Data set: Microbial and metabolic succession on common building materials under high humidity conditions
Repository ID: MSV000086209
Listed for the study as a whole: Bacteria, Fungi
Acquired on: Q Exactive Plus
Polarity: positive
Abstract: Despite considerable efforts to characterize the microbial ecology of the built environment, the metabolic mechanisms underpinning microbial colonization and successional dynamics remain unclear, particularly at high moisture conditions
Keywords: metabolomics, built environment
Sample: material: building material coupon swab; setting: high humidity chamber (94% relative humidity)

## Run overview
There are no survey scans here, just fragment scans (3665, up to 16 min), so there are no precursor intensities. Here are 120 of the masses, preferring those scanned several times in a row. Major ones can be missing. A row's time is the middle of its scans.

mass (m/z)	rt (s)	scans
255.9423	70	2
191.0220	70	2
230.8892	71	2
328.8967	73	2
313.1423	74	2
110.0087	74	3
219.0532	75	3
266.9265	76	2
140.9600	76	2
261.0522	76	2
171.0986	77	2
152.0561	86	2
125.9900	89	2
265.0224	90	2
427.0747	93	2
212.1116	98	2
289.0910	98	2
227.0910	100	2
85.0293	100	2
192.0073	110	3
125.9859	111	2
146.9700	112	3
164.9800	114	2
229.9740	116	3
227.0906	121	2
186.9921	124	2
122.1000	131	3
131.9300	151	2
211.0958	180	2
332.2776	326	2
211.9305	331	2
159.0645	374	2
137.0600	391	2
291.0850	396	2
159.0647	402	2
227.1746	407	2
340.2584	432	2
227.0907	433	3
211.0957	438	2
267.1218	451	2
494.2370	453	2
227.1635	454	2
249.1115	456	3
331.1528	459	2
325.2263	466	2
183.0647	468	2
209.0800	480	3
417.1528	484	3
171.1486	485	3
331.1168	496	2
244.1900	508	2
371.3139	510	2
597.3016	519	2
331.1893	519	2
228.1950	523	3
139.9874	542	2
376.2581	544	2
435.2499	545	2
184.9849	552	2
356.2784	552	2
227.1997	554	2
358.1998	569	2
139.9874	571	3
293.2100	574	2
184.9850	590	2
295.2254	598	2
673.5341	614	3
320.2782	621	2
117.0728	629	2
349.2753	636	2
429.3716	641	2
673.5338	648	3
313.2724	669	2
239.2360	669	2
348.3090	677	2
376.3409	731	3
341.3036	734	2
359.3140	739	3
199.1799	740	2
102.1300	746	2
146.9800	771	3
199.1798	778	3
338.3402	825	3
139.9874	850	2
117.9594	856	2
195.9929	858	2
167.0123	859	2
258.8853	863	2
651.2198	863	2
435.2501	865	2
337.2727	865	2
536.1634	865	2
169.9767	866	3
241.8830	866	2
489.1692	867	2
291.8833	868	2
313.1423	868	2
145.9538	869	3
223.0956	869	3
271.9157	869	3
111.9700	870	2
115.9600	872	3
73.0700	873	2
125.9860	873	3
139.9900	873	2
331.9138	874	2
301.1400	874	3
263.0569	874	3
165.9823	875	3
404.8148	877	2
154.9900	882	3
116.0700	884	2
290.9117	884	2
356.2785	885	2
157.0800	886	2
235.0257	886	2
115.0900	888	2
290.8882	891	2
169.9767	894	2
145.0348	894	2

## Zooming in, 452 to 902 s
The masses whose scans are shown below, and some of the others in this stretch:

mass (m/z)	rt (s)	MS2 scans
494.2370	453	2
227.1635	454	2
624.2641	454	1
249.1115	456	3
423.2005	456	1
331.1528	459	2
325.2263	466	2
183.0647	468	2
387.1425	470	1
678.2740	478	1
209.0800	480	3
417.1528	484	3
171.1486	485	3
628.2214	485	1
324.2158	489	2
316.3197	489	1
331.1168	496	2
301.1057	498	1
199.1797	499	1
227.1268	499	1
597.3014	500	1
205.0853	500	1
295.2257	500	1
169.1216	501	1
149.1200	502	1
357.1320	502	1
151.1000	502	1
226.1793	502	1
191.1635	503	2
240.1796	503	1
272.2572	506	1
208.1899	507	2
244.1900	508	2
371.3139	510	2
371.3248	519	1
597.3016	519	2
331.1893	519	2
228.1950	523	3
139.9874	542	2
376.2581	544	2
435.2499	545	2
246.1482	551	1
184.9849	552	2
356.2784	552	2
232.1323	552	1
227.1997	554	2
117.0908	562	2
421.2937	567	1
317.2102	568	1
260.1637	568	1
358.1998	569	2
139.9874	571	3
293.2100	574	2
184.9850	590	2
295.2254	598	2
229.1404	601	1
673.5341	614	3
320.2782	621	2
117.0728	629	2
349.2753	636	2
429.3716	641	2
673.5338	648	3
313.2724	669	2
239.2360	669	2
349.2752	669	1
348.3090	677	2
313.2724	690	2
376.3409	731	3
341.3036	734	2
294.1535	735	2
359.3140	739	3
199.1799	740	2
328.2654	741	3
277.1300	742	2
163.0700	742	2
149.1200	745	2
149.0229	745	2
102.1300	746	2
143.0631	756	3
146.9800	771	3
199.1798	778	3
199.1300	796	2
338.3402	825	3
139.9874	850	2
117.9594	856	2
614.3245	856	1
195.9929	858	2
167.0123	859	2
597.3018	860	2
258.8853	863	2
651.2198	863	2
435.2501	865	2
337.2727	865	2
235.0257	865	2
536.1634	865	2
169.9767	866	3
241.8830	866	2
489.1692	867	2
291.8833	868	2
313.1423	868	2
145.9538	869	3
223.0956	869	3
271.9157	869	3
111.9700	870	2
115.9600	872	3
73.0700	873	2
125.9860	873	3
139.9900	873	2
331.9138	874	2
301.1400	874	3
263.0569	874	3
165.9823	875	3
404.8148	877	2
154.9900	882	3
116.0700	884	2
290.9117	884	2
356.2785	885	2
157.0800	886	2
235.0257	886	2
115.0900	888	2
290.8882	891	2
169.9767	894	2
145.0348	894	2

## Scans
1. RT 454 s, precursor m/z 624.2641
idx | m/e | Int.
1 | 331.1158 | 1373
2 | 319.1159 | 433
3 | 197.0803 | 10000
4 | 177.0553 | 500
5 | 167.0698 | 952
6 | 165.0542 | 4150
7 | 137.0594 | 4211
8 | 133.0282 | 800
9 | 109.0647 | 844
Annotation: Ion C30H42NO13+, likely [M+NH4]+ of C30H38O13; structure open. Confidence 0.99. Class: Dibenzylbutane lignans.
Peaks:
- 331.1158 = C18H19O6+
- 319.1159 = C17H19O6+
- 197.0803 = C10H13O4+
- 177.0553 = C10H9O3+
- 167.0698 = C9H11O3+
- 165.0542 = C9H9O3+
- 137.0594 = C8H9O2+
- 133.0282 = C8H5O2+
- 109.0647 = C7H9O+

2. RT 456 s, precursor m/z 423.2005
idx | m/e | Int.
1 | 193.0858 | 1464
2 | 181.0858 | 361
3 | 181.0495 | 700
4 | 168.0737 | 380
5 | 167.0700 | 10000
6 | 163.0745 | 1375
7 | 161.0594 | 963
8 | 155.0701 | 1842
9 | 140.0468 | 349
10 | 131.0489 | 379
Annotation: Ion C22H31O8+, likely [M+H]+ of C22H30O8; structure open. Confidence 0.91.
Possible structures for C22H30O8 [M+H]+ (probability):
- 5,5'-Dimethoxysecoisolariciresinol, COc1cc(CC(CO)C(CO)Cc2cc(OC)c(O)c(OC)c2)cc(OC)c1O, p=0.38
- COc1cc(CC(O)C(O)CC(O)CCc2cc(OC)c(O)c(OC)c2)ccc1O, p=0.04
- something else, p=0.58
Peaks:
- 193.0858 = C11H13O3+
- 181.0495 = C9H9O4+
- 167.0700 = C9H11O3+
- 163.0745 = C10H11O2+
- 161.0594 = C10H9O2+
- 155.0701 = C8H11O3+

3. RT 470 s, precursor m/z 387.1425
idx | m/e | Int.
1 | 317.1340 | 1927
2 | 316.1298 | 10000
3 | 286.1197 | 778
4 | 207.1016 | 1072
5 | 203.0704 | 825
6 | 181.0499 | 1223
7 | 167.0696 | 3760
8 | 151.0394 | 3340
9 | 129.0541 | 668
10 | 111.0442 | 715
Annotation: Ion formula C21H23O7+; adduct and structure open. Confidence 0.98.
Peaks:
- 316.1298 = C18H20O5+•
- 207.1016 = C12H15O3+
- 203.0704 = C12H11O3+
- 181.0499 = C9H9O4+
- 167.0696 = C9H11O3+
- 151.0394 = C8H7O3+
- 129.0541 = C6H9O3+
- 111.0442 = C6H7O2+

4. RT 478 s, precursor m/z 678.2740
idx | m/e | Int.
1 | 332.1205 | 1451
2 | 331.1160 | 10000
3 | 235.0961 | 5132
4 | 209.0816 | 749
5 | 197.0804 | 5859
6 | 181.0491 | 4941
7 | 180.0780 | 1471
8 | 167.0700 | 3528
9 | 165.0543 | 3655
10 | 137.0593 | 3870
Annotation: Ion C33H44NO14+, likely [M+NH4]+ of C33H40O14; structure open. Confidence 0.97. Class: Furanoid lignans.
Peaks:
- 331.1160 = C18H19O6+
- 235.0961 = C13H15O4+
- 209.0816 = C11H13O4+
- 197.0804 = C10H13O4+
- 181.0491 = C9H9O4+
- 180.0780 = C10H12O3+•
- 167.0700 = C9H11O3+
- 165.0543 = C9H9O3+
- 137.0593 = C8H9O2+

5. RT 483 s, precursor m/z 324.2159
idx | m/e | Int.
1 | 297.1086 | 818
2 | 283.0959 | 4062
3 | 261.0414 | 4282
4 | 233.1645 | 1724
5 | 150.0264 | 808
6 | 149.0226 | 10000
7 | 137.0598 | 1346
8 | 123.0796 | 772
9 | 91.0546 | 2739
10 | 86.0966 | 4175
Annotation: Ion formula C18H30NO4+; adduct and structure open. Confidence 0.98.
Possible structures (probability):
- Dipentyl phthalate, CCCCCOC(=O)c1ccccc1C(=O)OCCCCC as [M+NH4]+, p=0.18
- 3-(3,4-dihydroxyphenyl)-2-(nonylamino)propanoic acid, CCCCCCCCCNC(Cc1ccc(O)c(O)c1)C(=O)O as [M+H]+, p=0.09
- something else, p=0.73
Peaks:
- 149.0226 = C8H5O3+
- 137.0598 = C8H9O2+
- 123.0796 = C8H11O+
- 91.0546 = C7H7+
- 86.0966 = C5H12N+

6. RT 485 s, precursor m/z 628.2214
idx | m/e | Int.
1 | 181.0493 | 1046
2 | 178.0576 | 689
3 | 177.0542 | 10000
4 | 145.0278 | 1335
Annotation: Ion C28H38NO15+, likely [M+NH4]+ of C28H34O15; structure open. Confidence 0.94.
Peaks:
- 181.0493 = C9H9O4+
- 177.0542 = C10H9O3+
- 145.0278 = C9H5O2+

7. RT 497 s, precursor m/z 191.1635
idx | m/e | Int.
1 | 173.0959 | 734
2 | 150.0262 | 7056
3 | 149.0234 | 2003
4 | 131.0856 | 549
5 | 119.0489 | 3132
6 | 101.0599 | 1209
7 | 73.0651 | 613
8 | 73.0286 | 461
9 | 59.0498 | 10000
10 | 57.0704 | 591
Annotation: Ion formula probably C10H23O3+.

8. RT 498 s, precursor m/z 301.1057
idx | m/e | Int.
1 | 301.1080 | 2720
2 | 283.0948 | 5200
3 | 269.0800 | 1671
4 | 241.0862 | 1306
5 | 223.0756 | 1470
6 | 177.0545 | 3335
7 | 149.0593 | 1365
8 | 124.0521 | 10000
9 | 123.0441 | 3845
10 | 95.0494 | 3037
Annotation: Ion C17H17O5+, likely [M+H]+ of C17H16O5; structure open. Confidence 0.84.
Possible structures for C17H16O5 [M+H]+ (probability):
- COc1cc(C=C(C=O)Oc2ccccc2OC)ccc1O, p=0.42
- 2,3-bis(4-hydroxy-3-methoxyphenyl)prop-2-enal, COc1cc(C=C(C=O)c2ccc(O)c(OC)c2)ccc1O, p=0.03
- something else, p=0.55
Peaks:
- 301.1080 = C17H17O5+ precursor
- 283.0948 = C17H15O4+
- 269.0800 = C16H13O4+
- 241.0862 = C15H13O3+
- 223.0756 = C15H11O2+
- 177.0545 = C10H9O3+
- 149.0593 = C9H9O2+
- 124.0521 = C7H8O2+•
- 123.0441 = C7H7O2+
- 95.0494 = C6H7O+

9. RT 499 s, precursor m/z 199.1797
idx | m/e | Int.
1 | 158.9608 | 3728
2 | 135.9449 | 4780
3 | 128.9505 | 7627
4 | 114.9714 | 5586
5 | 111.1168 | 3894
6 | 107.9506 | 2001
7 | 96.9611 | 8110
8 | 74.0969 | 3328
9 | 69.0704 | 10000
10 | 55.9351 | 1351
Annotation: Ion formula probably C11H23N2O+. This ion alone may not settle the call. Much of the strong signal is not assigned to this ion.

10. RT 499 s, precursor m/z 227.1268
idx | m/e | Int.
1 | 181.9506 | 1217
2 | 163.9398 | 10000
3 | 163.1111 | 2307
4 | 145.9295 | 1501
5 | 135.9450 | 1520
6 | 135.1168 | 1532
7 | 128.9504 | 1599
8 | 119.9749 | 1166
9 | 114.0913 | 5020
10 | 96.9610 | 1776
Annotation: Ion formula probably C12H19O4+. Much of the strong signal is not assigned to this ion.

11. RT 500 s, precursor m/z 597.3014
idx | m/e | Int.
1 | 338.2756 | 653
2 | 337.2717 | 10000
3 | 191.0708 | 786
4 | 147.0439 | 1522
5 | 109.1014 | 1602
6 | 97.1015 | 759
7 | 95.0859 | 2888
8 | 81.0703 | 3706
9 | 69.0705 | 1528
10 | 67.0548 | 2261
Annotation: Probably LPI 18:2, C27H49O12P, as [M+H]+. Confidence 0.76.
Peaks:
- 337.2717 = C21H37O3+
- 191.0708 = C11H11O3+
- 147.0439 = C9H7O2+
- 109.1014 = C8H13+
- 97.1015 = C7H13+
- 95.0859 = C7H11+
- 81.0703 = C6H9+
- 69.0705 = C5H9+
- 67.0548 = C5H7+

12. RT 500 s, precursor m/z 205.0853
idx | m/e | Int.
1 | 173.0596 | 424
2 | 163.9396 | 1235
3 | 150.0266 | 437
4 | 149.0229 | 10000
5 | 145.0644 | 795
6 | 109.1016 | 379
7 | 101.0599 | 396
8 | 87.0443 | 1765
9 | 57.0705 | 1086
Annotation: [M+H-H2O]+ of C12H14O4; best candidate, uncertain: Monobutyl phthalate, CCCCOC(=O)c1ccccc1C(=O)O. Confidence 0.65.
Possible structures for C12H14O4 [M+H-H2O]+ (probability):
- Monobutyl phthalate, CCCCOC(=O)c1ccccc1C(=O)O, p=0.65
- something else, p=0.35
Peaks:
- 173.0596 = C11H9O2+
- 149.0229 = C8H5O3+
- 145.0644 = C10H9O+
- 87.0443 = C4H7O2+
- 57.0705 = C4H9+

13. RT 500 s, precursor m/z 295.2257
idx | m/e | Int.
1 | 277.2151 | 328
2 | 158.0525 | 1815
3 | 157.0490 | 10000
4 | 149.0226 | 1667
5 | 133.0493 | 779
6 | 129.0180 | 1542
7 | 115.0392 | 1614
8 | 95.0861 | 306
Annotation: Ion formula C18H31O3+; adduct and structure open. A better scan would help confirm this. Much of the strong signal is not assigned to this ion.

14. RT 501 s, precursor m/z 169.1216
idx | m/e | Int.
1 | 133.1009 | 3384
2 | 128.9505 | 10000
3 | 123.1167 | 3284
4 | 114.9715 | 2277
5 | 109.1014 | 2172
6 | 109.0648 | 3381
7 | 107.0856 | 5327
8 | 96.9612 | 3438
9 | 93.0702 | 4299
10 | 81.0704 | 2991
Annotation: Ion C10H17O2+, likely [M+H]+ of C10H16O2; structure open. Confidence 0.95.
Peaks:
- 133.1009 = C10H13+
- 123.1167 = C9H15+
- 109.1014 = C8H13+
- 109.0648 = C7H9O+
- 107.0856 = C8H11+
- 93.0702 = C7H9+
- 81.0704 = C6H9+

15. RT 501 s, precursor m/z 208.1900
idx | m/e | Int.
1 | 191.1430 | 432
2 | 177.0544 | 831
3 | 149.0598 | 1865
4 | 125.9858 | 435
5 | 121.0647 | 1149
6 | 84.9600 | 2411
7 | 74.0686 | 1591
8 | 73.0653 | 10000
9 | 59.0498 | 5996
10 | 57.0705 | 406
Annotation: Ion formula probably C10H26NO3+. Confidence 0.68.
Peaks:
- 73.0653 = C4H9O+
- 59.0498 = C3H7O+
- 57.0705 = C4H9+

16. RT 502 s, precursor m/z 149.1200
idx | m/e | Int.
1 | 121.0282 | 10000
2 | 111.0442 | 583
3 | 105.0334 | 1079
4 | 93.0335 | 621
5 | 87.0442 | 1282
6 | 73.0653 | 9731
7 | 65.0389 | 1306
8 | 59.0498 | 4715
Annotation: Unknown.

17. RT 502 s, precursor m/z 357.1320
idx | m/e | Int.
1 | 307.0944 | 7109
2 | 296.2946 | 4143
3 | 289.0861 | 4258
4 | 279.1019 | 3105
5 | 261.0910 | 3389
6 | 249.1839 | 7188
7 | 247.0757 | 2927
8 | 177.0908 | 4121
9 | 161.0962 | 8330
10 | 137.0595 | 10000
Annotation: Ion C20H21O6+, likely [M+H]+ of C20H20O6; structure open. Confidence 0.80.
Possible structures for C20H20O6 [M+H]+ (probability):
- Balanophonin, COc1cc(C2Oc3c(OC)cc(C=CC=O)cc3C2CO)ccc1O, p=0.22
- Acutissimalignan b, COc1cc(C=C2C(=O)OCC2Cc2ccc(O)c(OC)c2)ccc1O, p=0.04
- Conidendrin, COc1cc(C2c3cc(O)c(OC)cc3CC3C(=O)OCC32)ccc1O, p=0.03
- COc1cc2c(cc1O)-c1c(OC)cc(C=CC=O)cc1C(CO)C2O, p=0.03
- something else, p=0.68
Peaks:
- 307.0944 = C19H15O4+
- 289.0861 = C19H13O3+
- 279.1019 = C18H15O3+
- 261.0910 = C18H13O2+
- 247.0757 = C17H11O2+
- 177.0908 = C11H13O2+
- 161.0962 = C11H13O+
- 137.0595 = C8H9O2+

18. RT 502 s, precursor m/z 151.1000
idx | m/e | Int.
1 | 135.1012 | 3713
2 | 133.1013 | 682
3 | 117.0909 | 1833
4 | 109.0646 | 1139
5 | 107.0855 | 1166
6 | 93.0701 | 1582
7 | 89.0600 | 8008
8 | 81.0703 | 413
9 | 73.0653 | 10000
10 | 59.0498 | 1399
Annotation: Small ions: 107.0855 C8H11+, 93.0701 C7H9+.

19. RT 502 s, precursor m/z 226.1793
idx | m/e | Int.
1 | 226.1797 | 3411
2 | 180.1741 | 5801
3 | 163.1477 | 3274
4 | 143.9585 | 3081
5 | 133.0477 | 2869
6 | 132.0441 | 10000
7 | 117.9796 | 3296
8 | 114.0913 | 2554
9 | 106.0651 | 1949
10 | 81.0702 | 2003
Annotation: Ion formula C13H24NO2+; adduct and structure open. Confidence 0.93.
Peaks:
- 226.1797 = C13H24NO2+ precursor
- 180.1741 = C12H22N+
- 163.1477 = C12H19+
- 114.0913 = C6H12NO+
- 106.0651 = C7H8N+
- 81.0702 = C6H9+

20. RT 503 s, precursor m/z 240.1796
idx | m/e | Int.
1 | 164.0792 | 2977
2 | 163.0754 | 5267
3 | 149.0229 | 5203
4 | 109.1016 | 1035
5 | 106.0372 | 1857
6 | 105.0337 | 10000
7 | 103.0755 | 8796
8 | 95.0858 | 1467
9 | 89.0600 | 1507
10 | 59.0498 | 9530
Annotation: Ion formula C10H26NO5+; adduct and structure open.

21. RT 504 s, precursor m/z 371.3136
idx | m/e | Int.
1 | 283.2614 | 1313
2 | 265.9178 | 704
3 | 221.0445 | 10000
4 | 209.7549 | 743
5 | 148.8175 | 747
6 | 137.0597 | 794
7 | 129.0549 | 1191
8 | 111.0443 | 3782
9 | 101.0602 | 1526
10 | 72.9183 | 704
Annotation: Ion formula C22H43O4+; adduct and structure open. A better scan would help confirm this. Much of the strong signal is not assigned to this ion.

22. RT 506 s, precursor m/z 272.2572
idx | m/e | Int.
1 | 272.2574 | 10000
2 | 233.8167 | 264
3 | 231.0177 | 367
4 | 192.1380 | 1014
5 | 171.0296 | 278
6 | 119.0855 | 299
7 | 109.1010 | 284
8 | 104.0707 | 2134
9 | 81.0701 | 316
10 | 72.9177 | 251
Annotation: Ion C16H34NO2+, likely [M+H]+ of C16H33NO2; structure open. Confidence 0.95. Class: Carboxylic acids and derivatives.
Peaks:
- 272.2574 = C16H34NO2+ precursor
- 119.0855 = C9H11+
- 109.1010 = C8H13+
- 104.0707 = C4H10NO2+
- 81.0701 = C6H9+

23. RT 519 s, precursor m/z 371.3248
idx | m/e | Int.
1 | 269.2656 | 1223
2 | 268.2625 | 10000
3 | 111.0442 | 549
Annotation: Ion formula C21H43N2O3+; adduct and structure open. Confidence 1.00.
Peaks:
- 268.2625 = C17H34NO+
- 111.0442 = C6H7O2+

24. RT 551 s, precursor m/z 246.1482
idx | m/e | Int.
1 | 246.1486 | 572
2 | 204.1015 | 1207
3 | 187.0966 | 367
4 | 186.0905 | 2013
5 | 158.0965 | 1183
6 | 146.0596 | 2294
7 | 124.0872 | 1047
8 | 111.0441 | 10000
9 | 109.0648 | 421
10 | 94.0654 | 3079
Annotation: Ion C15H20NO2+, likely [M+H]+ of C15H19NO2; structure open. Confidence 0.82.
Peaks:
- 246.1486 = C15H20NO2+ precursor
- 204.1015 = C12H14NO2+
- 186.0905 = C12H12NO+
- 158.0965 = C11H12N+
- 146.0596 = C9H8NO+
- 111.0441 = C6H7O2+
- 109.0648 = C7H9O+
- 94.0654 = C6H8N+

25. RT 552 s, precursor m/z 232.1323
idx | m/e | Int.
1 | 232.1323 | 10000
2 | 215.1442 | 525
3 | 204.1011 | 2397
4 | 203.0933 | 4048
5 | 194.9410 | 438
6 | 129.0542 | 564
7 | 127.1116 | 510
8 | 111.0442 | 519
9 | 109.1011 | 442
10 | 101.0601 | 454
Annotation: Ion C14H18NO2+, likely [M+H]+ of C14H17NO2; structure open. Confidence 0.97.
Possible structures for C14H17NO2 [M+H]+ (probability):
- 7-Diethylamino-4-methylcoumarin, CCN(CC)c1ccc2c(C)cc(=O)oc2c1, p=0.29
- something else, p=0.71
Peaks:
- 232.1323 = C14H18NO2+ precursor
- 204.1011 = C12H14NO2+
- 203.0933 = C12H13NO2+•
- 127.1116 = C8H15O+
- 111.0442 = C6H7O2+
- 109.1011 = C8H13+
- 101.0601 = C5H9O2+

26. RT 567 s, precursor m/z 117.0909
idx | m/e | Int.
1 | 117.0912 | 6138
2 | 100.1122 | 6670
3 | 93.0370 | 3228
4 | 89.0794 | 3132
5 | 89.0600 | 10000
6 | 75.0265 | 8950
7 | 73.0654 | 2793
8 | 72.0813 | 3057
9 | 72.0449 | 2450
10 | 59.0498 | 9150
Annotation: Ion formula C6H13O2+; adduct and structure open. A better scan would help confirm this. Much of the strong signal is not assigned to this ion.

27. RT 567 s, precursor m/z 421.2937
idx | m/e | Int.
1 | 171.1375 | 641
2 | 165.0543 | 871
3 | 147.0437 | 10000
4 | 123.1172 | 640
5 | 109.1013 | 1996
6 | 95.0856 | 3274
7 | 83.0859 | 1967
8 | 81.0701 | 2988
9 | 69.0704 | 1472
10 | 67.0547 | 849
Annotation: Tentatively O=C(C=Cc1ccc(O)cc1)OC(CCCCCCO)CCCCCCCCCO or a related isomer (C25H40O5, [M+H]+). Confidence 0.51.
Possible structures for C25H40O5 [M+H]+ (probability):
- O=C(C=Cc1ccc(O)cc1)OC(CCCCCCO)CCCCCCCCCO, p=0.32
- something else, p=0.68
Peaks:
- 171.1375 = C10H19O2+
- 165.0543 = C9H9O3+
- 147.0437 = C9H7O2+
- 123.1172 = C9H15+
- 109.1013 = C8H13+
- 95.0856 = C7H11+
- 83.0859 = C6H11+
- 81.0701 = C6H9+
- 69.0704 = C5H9+
- 67.0547 = C5H7+

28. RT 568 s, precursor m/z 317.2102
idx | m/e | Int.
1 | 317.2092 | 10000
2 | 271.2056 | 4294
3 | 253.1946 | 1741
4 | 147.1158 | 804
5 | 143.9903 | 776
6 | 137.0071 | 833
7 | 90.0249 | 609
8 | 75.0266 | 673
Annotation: Ion C20H29O3+, likely [M+H]+ of C20H28O3; structure open. Confidence 0.77.
Possible structures for C20H28O3 [M+H]+ (probability):
- C=C1CC23CCC1CC2C1(C)CCCC2(C)C(=O)OC(C21)C3O, p=0.11
- C=C1CC23CC1CCC2C12CCCC(C)(COC1=O)C2C3CO, p=0.05
- something else, p=0.84
Peaks:
- 317.2092 = C20H29O3+ precursor
- 271.2056 = C19H27O+
- 253.1946 = C19H25+
- 147.1158 = C11H15+

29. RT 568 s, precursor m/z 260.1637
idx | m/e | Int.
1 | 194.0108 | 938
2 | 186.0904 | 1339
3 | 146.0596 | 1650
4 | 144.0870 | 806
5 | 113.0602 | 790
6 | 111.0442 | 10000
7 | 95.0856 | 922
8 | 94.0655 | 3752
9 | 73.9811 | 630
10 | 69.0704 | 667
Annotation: Ion C16H22NO2+, likely [M+H]+ of C16H21NO2; structure open. Confidence 0.85.
Peaks:
- 186.0904 = C12H12NO+
- 146.0596 = C9H8NO+
- 113.0602 = C6H9O2+
- 111.0442 = C6H7O2+
- 95.0856 = C7H11+
- 94.0655 = C6H8N+
- 69.0704 = C5H9+

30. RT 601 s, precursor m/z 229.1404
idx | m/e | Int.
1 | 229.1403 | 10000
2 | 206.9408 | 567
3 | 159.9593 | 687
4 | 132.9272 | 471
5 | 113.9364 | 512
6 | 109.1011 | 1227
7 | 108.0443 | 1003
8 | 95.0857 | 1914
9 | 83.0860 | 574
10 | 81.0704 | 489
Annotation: Ion C10H22NaO4+, likely [M+Na]+ of C10H22O4; structure open. Confidence 0.91. Class: Organooxygen compounds. This ion alone may not settle the call.
Peaks:
- 229.1403 = C10H22NaO4+ precursor
- 109.1011 = C8H13+
- 95.0857 = C7H11+
- 83.0860 = C6H11+
- 81.0704 = C6H9+

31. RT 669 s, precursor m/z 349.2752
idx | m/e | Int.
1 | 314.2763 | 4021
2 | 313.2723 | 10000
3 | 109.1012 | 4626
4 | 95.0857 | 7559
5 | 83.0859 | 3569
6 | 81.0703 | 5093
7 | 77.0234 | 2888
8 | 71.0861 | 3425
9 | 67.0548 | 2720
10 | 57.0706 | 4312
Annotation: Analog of MG 16:0; mass difference +17.9906, +F -H. Formula C19H37FO4, [M+H]+. Reads as a fluorinated form. The link is tentative.
Peaks:
- 313.2723 = C19H37O3+
- 109.1012 = C8H13+
- 95.0857 = C7H11+
- 83.0859 = C6H11+
- 81.0703 = C6H9+
- 71.0861 = C5H11+
- 67.0548 = C5H7+
- 57.0706 = C4H9+

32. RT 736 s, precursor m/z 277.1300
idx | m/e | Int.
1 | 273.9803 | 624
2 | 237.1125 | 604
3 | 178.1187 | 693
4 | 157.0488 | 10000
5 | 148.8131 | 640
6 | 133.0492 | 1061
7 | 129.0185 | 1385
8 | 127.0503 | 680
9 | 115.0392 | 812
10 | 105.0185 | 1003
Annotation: Small ions: 115.0392 C5H7O3+, 105.0185 C3H5O4+. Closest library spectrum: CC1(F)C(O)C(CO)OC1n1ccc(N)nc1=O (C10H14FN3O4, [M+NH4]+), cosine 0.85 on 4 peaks; too weak to name it.

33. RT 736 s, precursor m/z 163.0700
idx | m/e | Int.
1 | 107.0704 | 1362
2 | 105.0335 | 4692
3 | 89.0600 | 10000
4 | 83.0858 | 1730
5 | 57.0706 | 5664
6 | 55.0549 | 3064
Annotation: Small ions: 107.0704 C4H11O3+, 89.0600 C4H9O2+. Commonly read as 89.0600 (polyethylene glycol unit), though other structures fit.

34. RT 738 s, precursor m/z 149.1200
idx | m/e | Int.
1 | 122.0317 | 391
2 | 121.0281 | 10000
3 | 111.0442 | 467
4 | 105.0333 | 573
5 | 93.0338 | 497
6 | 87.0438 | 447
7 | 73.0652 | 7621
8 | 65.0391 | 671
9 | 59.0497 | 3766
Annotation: No annotation.

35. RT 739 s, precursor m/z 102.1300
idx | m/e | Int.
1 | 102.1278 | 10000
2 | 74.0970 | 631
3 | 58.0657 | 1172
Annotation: Ion C6H16N+, likely [M+H]+ of C6H15N; structure open. Confidence 0.90. Class: Organonitrogen compounds.
Possible structures for C6H15N [M+H]+ (probability):
- Triethylamine, CCN(CC)CC, p=0.12
- hexylamine, CCCCCCN, p=0.11
- something else, p=0.77
Peaks:
- 102.1278 = C6H16N+ precursor
- 74.0970 = C4H12N+
- 58.0657 = C3H8N+

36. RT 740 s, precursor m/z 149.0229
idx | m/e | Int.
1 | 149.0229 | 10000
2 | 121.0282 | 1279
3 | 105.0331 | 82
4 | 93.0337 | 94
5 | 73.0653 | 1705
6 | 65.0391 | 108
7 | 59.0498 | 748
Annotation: Ion formula probably C8H5O3+. A better scan would help confirm this.

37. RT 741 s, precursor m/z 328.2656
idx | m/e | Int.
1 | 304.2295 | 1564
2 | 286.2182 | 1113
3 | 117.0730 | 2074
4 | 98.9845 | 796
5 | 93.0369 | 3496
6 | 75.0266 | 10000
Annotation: Precursor loses C3H6 to 286.2182. Formula candidates: C19H38NOS+ 0.28.

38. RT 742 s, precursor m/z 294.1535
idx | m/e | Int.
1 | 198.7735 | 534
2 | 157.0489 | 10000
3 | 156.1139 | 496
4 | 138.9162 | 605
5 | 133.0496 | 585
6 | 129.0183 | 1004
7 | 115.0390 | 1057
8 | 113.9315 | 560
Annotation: Likely Triethyl citrate, CCOC(=O)CC(O)(CC(=O)OCC)C(=O)OCC (C12H20O7, [M+NH4]+). Confidence 0.86. Class: Carboxylic acids and derivatives.
Possible structures for C12H20O7 [M+NH4]+ (probability):
- Triethyl citrate, CCOC(=O)CC(O)(CC(=O)OCC)C(=O)OCC, p=0.86
- something else, p=0.14
Peaks:
- 157.0489 = C7H9O4+
- 133.0496 = C5H9O4+
- 129.0183 = C5H5O4+
- 115.0390 = C5H7O3+

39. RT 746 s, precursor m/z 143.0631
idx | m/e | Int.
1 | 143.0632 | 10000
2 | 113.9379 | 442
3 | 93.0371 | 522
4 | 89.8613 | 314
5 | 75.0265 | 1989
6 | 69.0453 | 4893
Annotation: Ion C6H11N2S+, likely [M+H]+ of C6H10N2S; structure open. A better scan would help confirm this. Confidence 0.78.
Possible structures for C6H10N2S [M+H]+ (probability):
- 3-imidazol-1-ylpropane-1-thiol, SCCCn1ccnc1, p=0.39
- 1-imidazol-1-ylpropane-2-thiol, CC(S)Cn1ccnc1, p=0.03
- something else, p=0.58
Peaks:
- 143.0632 = C6H11N2S+ precursor
- 75.0265 = C3H7S+
- 69.0453 = C3H5N2+

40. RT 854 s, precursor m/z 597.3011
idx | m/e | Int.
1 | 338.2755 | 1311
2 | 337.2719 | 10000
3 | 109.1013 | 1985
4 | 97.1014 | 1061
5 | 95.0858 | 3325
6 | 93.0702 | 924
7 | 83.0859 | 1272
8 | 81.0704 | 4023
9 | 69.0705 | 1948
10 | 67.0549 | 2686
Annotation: Probably LPI 18:2, C27H49O12P, as [M+H]+. Confidence 0.84.
Peaks:
- 337.2719 = C21H37O3+
- 109.1013 = C8H13+
- 97.1014 = C7H13+
- 95.0858 = C7H11+
- 93.0702 = C7H9+
- 83.0859 = C6H11+
- 81.0704 = C6H9+
- 69.0705 = C5H9+
- 67.0549 = C5H7+

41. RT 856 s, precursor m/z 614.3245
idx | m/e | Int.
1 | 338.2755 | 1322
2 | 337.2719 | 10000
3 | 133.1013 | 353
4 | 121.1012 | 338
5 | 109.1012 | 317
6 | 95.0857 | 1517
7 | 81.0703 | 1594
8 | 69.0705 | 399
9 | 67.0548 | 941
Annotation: Elutes with scan 40, and together they fit one molecule, C27H49O12P, as [M+H]+ there and [M+NH4]+ here. Probably LPI 18:2, C27H49O12P, as [M+NH4]+. Confidence 0.85.
Peaks:
- 337.2719 = C21H37O3+
- 95.0857 = C7H11+
- 81.0703 = C6H9+
- 67.0548 = C5H7+

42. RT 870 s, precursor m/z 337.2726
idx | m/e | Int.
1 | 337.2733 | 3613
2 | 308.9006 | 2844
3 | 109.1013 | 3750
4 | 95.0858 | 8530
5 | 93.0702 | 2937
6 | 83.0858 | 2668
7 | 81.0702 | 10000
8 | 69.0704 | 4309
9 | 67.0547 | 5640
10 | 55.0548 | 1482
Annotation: Probably MG 18:2, C21H38O4, as [M+H-H2O]+. Confidence 0.88.
Peaks:
- 337.2733 = C21H37O3+ precursor
- 109.1013 = C8H13+
- 95.0858 = C7H11+
- 93.0702 = C7H9+
- 83.0858 = C6H11+
- 81.0702 = C6H9+
- 69.0704 = C5H9+
- 67.0547 = C5H7+
- 55.0548 = C4H7+

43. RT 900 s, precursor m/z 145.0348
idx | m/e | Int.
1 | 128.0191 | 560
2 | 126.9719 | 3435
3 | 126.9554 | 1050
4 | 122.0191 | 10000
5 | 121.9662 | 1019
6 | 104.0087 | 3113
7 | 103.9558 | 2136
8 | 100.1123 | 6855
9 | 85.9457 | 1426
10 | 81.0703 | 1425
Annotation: Unknown.

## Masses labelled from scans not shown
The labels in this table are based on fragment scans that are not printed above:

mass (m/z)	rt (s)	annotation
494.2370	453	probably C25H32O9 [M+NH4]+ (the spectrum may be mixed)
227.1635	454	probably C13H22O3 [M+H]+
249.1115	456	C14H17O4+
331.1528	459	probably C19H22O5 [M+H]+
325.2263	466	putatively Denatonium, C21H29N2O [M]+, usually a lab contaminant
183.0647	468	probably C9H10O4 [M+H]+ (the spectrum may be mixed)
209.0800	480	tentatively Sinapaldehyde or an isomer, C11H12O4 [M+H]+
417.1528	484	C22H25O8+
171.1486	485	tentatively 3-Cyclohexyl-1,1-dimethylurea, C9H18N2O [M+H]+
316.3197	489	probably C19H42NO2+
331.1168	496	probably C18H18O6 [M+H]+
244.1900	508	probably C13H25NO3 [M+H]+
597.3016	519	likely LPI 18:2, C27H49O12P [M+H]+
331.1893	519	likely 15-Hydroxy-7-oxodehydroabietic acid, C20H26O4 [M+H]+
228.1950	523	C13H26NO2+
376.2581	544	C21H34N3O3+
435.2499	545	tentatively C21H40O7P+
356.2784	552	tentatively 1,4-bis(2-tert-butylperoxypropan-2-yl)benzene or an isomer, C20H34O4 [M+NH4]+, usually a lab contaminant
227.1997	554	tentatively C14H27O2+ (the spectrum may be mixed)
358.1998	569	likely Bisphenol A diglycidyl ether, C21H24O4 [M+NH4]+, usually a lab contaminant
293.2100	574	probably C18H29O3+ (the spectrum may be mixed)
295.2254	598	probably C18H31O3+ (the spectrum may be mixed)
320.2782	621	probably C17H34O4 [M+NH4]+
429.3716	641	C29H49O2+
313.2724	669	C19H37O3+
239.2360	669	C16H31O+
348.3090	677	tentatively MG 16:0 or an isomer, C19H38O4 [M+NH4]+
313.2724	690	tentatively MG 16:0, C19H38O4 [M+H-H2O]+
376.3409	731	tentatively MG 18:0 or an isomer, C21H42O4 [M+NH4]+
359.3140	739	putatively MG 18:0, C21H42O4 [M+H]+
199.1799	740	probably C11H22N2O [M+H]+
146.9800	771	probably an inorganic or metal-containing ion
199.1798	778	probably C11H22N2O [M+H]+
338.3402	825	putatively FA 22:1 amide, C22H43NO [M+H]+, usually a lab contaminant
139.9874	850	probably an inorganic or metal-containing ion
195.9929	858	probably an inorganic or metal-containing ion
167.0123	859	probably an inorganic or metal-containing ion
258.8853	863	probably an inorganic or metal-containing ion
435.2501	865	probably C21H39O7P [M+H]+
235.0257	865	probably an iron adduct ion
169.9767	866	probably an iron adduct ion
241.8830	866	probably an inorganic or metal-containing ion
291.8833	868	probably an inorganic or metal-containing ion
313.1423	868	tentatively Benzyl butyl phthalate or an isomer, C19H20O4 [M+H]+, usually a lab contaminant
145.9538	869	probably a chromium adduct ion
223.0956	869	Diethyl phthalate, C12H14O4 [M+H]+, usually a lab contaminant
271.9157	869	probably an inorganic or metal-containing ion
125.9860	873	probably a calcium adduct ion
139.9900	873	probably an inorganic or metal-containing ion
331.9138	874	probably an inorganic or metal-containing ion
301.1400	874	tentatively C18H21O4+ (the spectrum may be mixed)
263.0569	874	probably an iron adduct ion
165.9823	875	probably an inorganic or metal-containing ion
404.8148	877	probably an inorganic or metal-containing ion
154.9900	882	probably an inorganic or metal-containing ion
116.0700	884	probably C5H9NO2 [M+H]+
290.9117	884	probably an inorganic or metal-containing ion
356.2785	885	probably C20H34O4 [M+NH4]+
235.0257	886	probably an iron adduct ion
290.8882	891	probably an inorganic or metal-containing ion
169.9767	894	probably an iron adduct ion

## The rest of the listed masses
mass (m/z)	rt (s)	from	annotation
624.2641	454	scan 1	probably C30H38O13 [M+NH4]+
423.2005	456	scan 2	probably C22H30O8 [M+H]+
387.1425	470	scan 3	C21H23O7+
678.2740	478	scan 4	probably C33H40O14 [M+NH4]+
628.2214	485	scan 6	probably C28H34O15 [M+NH4]+
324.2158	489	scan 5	C18H30NO4+
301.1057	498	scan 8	probably C17H16O5 [M+H]+
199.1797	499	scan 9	tentatively C11H23N2O+ (the spectrum may be mixed)
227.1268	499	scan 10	tentatively C12H19O4+ (the spectrum may be mixed)
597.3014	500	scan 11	likely LPI 18:2, C27H49O12P [M+H]+
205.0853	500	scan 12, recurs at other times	tentatively Monobutyl phthalate, C12H14O4 [M+H-H2O]+, usually a lab contaminant (perhaps background, or a peak's tail)
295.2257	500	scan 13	probably C18H31O3+ (the spectrum may be mixed)
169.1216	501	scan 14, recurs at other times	probably C10H16O2 [M+H]+ (perhaps background, or a peak's tail)
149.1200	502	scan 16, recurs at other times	not assigned (perhaps background, or a peak's tail)
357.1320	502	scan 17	probably C20H20O6 [M+H]+
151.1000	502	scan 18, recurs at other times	not assigned (perhaps background, or a peak's tail)
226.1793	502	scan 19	C13H24NO2+
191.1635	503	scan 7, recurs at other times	tentatively C10H23O3+ (perhaps background, or a peak's tail)
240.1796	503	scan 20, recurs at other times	probably C10H26NO5+ (perhaps background, or a peak's tail)
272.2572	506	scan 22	probably C16H33NO2 [M+H]+
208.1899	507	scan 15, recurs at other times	tentatively C10H26NO3+ (perhaps background, or a peak's tail)
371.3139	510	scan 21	probably C22H43O4+ (the spectrum may be mixed)
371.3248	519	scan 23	C21H43N2O3+
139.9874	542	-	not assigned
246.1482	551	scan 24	probably C15H19NO2 [M+H]+
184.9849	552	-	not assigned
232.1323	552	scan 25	probably C14H17NO2 [M+H]+
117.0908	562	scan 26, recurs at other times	probably C6H13O2+ (the spectrum may be mixed) (perhaps background, or a peak's tail)
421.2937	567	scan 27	tentatively O=C(C=Cc1ccc(O)cc1)OC(CCCCCCO)CCCCCCCCCO or an isomer, C25H40O5 [M+H]+
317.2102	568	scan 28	probably C20H28O3 [M+H]+
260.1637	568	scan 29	probably C16H21NO2 [M+H]+
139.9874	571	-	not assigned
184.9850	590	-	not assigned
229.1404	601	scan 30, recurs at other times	probably C10H22O4 [M+Na]+ (perhaps background, or a peak's tail)
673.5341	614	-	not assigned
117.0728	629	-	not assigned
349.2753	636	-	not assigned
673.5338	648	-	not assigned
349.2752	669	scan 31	probably C19H37FO4 [M+H]+
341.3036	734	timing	probably [M+H-H2O]+ of the molecule that gives 359.3140 (putatively MG 18:0)
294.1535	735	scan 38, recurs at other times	likely Triethyl citrate, C12H20O7 [M+NH4]+, usually a lab contaminant (perhaps background, or a peak's tail)
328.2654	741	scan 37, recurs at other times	not assigned (perhaps background, or a peak's tail)
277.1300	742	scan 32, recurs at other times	not assigned (perhaps background, or a peak's tail)
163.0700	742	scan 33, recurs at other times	not assigned (perhaps background, or a peak's tail)
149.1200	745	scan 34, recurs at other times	not assigned (perhaps background, or a peak's tail)
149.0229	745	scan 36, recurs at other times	tentatively C8H5O3+ (perhaps background, or a peak's tail)
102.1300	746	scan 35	probably C6H15N [M+H]+
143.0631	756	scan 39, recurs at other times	probably C6H10N2S [M+H]+ (perhaps background, or a peak's tail)
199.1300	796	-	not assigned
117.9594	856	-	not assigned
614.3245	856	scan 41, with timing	probably [M+NH4]+ of the molecule that gives 597.3018 (likely LPI 18:2)
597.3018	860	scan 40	likely LPI 18:2, C27H49O12P [M+H]+
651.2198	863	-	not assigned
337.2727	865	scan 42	likely MG 18:2, C21H38O4 [M+H-H2O]+
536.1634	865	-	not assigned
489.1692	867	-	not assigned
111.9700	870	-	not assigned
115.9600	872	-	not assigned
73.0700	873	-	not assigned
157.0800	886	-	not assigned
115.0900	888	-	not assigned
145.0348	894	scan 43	not assigned

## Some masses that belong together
- At 739 s, 2 masses probably come from one molecule, putatively MG 18:0 (C21H42O4): 359.3140 [M+H]+ and 341.3036 [M+H-H2O]+.
- At 860 s, 2 masses probably come from one molecule, likely LPI 18:2 (C27H49O12P): 597.3018 [M+H]+ and 614.3245 [M+NH4]+.